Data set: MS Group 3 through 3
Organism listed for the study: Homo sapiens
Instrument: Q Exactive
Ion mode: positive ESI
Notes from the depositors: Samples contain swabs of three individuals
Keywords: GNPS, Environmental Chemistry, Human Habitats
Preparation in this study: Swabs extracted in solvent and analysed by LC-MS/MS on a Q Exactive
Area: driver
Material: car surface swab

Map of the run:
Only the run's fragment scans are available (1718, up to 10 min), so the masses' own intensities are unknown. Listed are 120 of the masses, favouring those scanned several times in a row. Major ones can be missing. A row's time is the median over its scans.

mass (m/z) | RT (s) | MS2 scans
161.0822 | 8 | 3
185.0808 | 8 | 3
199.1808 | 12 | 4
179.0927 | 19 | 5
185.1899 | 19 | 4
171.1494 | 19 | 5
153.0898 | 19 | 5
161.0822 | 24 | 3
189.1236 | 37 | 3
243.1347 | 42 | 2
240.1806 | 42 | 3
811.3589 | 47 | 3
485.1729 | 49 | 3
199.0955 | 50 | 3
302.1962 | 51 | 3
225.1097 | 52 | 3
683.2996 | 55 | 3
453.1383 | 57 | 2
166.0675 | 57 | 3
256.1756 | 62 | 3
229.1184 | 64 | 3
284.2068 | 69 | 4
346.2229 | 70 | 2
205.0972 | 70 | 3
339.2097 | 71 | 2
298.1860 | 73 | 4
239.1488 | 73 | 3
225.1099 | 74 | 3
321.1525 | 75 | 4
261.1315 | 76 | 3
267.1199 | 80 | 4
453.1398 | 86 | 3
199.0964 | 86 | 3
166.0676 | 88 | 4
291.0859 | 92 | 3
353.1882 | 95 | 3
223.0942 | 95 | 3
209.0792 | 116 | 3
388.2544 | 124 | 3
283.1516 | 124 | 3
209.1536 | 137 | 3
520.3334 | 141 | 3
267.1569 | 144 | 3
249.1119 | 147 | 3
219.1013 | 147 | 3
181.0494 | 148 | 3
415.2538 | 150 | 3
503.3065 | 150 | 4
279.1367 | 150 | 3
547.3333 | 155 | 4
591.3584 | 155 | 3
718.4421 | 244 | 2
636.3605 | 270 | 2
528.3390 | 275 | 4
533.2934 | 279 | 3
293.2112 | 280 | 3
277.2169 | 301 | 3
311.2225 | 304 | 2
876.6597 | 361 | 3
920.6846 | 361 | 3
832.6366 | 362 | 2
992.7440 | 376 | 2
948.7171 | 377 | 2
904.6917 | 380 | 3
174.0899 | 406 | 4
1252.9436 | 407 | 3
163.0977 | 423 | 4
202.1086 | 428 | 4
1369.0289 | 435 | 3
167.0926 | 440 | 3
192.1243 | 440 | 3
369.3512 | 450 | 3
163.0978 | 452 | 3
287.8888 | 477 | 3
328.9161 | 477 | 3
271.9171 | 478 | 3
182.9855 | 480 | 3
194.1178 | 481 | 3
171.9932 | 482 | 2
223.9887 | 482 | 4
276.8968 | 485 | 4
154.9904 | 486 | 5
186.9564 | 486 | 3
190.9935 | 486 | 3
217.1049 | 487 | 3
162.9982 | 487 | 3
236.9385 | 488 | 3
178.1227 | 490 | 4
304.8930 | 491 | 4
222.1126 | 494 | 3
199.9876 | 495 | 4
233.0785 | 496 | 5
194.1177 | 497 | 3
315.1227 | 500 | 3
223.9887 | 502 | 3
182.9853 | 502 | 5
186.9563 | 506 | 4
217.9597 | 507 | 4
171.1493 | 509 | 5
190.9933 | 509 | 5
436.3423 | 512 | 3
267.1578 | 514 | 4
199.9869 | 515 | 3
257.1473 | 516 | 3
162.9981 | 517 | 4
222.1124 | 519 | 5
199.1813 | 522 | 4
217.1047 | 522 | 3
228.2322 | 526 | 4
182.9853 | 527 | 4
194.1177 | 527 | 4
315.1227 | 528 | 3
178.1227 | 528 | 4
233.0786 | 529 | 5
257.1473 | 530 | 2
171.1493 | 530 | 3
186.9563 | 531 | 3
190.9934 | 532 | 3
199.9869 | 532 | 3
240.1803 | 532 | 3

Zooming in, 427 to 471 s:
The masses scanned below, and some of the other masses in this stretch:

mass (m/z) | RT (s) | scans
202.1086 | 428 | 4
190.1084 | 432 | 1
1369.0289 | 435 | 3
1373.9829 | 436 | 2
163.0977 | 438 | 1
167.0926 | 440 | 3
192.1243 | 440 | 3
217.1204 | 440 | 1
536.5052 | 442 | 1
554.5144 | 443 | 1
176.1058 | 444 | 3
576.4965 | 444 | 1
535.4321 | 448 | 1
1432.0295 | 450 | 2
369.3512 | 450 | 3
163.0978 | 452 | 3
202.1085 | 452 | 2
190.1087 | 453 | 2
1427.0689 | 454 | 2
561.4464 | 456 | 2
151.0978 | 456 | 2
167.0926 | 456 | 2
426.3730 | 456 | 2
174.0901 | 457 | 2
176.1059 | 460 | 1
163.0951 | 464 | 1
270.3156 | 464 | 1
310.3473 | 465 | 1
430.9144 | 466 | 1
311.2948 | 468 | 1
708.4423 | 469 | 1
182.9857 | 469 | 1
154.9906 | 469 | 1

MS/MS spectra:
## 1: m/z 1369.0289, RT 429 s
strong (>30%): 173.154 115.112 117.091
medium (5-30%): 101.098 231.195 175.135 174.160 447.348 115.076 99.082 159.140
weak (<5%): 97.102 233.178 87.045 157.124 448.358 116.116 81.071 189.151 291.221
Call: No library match. Formula: undetermined. Fragments with one fitting formula: 117.091 C6H13O2+, 115.112 C7H15O+, 115.076 C6H11O2+.

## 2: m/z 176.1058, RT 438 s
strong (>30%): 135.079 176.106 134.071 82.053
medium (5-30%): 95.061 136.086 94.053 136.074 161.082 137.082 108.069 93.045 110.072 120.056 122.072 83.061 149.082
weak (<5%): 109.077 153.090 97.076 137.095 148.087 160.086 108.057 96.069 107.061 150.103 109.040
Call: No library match. Formula: undetermined. Fragments with one fitting formula: 136.086 C7H10N3+, 134.071 C7H8N3+, 120.056 C6H6N3+.

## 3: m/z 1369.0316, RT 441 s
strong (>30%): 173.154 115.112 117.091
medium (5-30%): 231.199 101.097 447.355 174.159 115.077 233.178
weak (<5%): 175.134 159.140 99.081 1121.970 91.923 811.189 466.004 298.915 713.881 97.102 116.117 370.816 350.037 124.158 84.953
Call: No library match. Formula: undetermined. Fragments with one fitting formula: 117.091 C6H13O2+, 115.112 C7H15O+.

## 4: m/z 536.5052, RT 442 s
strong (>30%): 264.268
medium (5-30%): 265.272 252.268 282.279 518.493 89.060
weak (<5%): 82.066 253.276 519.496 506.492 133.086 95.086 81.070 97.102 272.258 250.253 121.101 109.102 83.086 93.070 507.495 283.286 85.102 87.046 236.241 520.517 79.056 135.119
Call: Assigned ions: 518.493 C34H64NO2+, 282.279 C18H36NO+, 264.268 C18H34N+, 252.268 C17H34N+. The fragments point to ceramide: Cer 18:1;O2/16:1, C34H65NO3, [M+H]+.

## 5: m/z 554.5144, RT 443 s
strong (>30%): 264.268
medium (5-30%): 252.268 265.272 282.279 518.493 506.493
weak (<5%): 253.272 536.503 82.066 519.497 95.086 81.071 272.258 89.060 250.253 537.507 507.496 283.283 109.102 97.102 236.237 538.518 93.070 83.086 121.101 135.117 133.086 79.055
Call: Peaks explained: 518.493 C34H64NO2+, 282.279 C18H36NO+, 264.268 C18H34N+, 252.268 C17H34N+. Ion C34H68NO4+, likely [M+H]+ of C34H67NO4; structure open.

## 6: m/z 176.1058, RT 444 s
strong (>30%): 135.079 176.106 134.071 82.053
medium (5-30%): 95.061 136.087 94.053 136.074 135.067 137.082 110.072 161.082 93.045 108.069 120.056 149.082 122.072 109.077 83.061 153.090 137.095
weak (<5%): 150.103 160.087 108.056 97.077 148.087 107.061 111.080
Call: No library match. Formula: undetermined. Fragments with one fitting formula: 149.082 C7H9N4+, 136.087 C7H10N3+, 134.071 C7H8N3+, 120.056 C6H6N3+, 109.077 C6H9N2+.

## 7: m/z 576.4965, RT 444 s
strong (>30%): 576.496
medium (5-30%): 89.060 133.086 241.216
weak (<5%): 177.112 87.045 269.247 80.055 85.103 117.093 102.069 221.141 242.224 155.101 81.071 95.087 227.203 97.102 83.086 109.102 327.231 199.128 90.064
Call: Comes out with scan 5, and the two masses fit one molecule, C34H67NO4, as [M+H]+ there and [M+Na]+ here. [M+Na]+ of Cer 34:1;O3, C34H67NO4. Another ion of the same compound would help confirm this.

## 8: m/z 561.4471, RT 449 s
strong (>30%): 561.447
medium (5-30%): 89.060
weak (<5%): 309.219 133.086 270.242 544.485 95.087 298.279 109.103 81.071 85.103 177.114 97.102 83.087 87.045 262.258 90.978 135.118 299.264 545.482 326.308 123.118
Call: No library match. Formula: undetermined. Fragments with one fitting formula: 89.060 C4H9O2+. Commonly read as 89.060 (polyethylene glycol unit), though other structures fit.

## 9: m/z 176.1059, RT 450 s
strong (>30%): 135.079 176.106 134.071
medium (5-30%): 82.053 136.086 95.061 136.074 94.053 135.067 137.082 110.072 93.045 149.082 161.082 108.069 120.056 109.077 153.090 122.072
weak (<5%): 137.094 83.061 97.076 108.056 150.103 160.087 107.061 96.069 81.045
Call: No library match. Formula: undetermined. Fragments with one fitting formula: 136.086 C7H10N3+, 134.071 C7H8N3+, 120.056 C6H6N3+, 109.077 C6H9N2+.

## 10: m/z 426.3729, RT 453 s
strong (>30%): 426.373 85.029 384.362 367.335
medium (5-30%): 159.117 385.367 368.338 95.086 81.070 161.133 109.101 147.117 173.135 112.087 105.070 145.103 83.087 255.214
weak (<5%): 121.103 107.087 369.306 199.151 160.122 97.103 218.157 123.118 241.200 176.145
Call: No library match. Formula: undetermined. Mass differences fit C2H2O to 384.362. Fragments with one fitting formula: 161.133 C12H17+, 159.117 C12H15+, 95.086 C7H11+, 85.029 C4H5O2+, 81.070 C6H9+.

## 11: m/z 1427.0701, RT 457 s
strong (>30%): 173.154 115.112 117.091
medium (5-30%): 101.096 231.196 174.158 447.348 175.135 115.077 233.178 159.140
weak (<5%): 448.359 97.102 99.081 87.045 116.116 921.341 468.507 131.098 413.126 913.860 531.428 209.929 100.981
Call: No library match. Formula: undetermined. Fragments with one fitting formula: 117.091 C6H13O2+, 115.112 C7H15O+, 101.096 C6H13O+.

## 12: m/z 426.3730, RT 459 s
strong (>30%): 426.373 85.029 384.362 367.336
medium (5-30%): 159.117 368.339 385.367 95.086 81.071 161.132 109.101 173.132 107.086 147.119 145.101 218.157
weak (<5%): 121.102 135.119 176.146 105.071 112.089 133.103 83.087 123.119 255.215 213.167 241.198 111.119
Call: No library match. Formula: undetermined. Mass differences fit C2H2O to 384.362. Fragments with one fitting formula: 161.132 C12H17+, 159.117 C12H15+, 95.086 C7H11+, 85.029 C4H5O2+, 81.071 C6H9+.

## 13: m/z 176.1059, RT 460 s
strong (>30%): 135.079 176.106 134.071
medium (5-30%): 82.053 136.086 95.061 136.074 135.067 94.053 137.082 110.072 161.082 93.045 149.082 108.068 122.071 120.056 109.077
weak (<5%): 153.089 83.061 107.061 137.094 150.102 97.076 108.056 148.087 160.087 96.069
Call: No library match. Formula: undetermined. Fragments with one fitting formula: 136.086 C7H10N3+, 134.071 C7H8N3+, 122.071 C6H8N3+, 120.056 C6H6N3+, 109.077 C6H9N2+.

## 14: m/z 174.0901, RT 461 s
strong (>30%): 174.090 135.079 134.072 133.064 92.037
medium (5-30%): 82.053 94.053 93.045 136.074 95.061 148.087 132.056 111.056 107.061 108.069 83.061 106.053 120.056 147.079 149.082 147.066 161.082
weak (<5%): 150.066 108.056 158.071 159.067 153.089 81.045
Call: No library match. Formula: undetermined. Fragments with one fitting formula: 134.072 C7H8N3+, 132.056 C7H6N3+, 120.056 C6H6N3+, 107.061 C6H7N2+.

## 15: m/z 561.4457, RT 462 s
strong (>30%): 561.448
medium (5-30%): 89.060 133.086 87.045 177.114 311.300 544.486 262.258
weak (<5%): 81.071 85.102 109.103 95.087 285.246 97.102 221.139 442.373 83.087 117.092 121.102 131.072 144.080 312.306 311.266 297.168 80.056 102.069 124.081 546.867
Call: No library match. Formula: undetermined. Fragments with one fitting formula: 121.102 C9H13+, 89.060 C4H9O2+, 87.045 C4H7O2+. Commonly read as 89.060 (polyethylene glycol unit), though other structures fit.

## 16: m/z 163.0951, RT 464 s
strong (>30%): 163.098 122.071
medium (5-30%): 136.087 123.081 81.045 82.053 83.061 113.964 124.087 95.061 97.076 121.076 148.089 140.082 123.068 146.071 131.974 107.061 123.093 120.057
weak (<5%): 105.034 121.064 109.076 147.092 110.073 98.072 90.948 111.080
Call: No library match. Formula: undetermined. Fragments with one fitting formula: 109.076 C6H9N2+, 97.076 C5H9N2+, 95.061 C5H7N2+, 83.061 C4H7N2+, 81.045 C4H5N2+.

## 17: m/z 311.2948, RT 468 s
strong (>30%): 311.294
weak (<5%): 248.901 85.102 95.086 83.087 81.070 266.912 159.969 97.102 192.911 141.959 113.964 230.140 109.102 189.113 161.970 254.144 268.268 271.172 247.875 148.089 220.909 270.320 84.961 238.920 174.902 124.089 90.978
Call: Ion C20H39O2+, likely [M+H]+ of C20H38O2; structure open.

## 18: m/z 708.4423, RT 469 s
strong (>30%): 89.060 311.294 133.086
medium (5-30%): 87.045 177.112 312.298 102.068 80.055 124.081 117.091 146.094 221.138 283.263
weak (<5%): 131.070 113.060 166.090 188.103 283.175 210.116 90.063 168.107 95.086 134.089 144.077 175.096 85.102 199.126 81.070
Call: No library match. Formula: undetermined. Fragments with one fitting formula: 117.091 C6H13O2+, 89.060 C4H9O2+, 87.045 C4H7O2+. Commonly read as 89.060 (polyethylene glycol unit), though other structures fit.

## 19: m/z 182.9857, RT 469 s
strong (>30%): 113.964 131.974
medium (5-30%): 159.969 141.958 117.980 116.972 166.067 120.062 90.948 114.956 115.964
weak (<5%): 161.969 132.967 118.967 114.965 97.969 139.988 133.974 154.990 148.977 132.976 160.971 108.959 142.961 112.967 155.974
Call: Likely inorganic or metal-containing ion.

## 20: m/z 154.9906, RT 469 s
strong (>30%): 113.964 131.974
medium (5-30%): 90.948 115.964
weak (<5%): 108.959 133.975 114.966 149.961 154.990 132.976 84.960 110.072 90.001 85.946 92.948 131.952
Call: Likely inorganic or metal-containing ion.

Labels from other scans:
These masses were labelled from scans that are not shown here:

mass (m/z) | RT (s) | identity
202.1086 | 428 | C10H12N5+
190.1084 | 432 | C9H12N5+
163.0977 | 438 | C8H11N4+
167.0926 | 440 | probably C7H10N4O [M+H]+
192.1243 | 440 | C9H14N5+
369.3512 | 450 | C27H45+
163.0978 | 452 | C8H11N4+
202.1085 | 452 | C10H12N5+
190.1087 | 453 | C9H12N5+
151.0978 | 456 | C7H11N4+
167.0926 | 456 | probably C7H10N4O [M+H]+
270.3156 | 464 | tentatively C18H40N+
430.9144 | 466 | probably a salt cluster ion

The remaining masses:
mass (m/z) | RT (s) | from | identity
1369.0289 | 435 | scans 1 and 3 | unknown
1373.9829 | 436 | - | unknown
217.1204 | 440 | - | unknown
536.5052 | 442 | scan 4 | Cer 18:1;O2/16:1, C34H65NO3 [M+H]+
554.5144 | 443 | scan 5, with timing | probably [M+H]+ of the molecule that gives 576.4965 (likely Cer 34:1;O3)
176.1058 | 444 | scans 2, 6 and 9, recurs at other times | unknown (perhaps background, or a peak's tail)
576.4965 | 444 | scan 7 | likely Cer 34:1;O3, C34H67NO4 [M+Na]+
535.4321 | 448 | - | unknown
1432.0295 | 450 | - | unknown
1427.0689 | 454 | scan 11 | unknown
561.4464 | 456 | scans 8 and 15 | unknown
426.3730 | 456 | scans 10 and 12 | unknown
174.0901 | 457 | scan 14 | unknown
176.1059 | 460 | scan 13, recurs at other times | unknown (perhaps background, or a peak's tail)
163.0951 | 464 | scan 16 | unknown
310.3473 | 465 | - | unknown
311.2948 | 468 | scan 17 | probably C20H38O2 [M+H]+
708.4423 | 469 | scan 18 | unknown
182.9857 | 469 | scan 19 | probably an inorganic or metal-containing ion
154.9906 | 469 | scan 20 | probably an inorganic or metal-containing ion

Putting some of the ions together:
- At 444 s, 2 masses probably come from one molecule, likely Cer 34:1;O3 (C34H67NO4): 576.4965 [M+Na]+ and 554.5144 [M+H]+.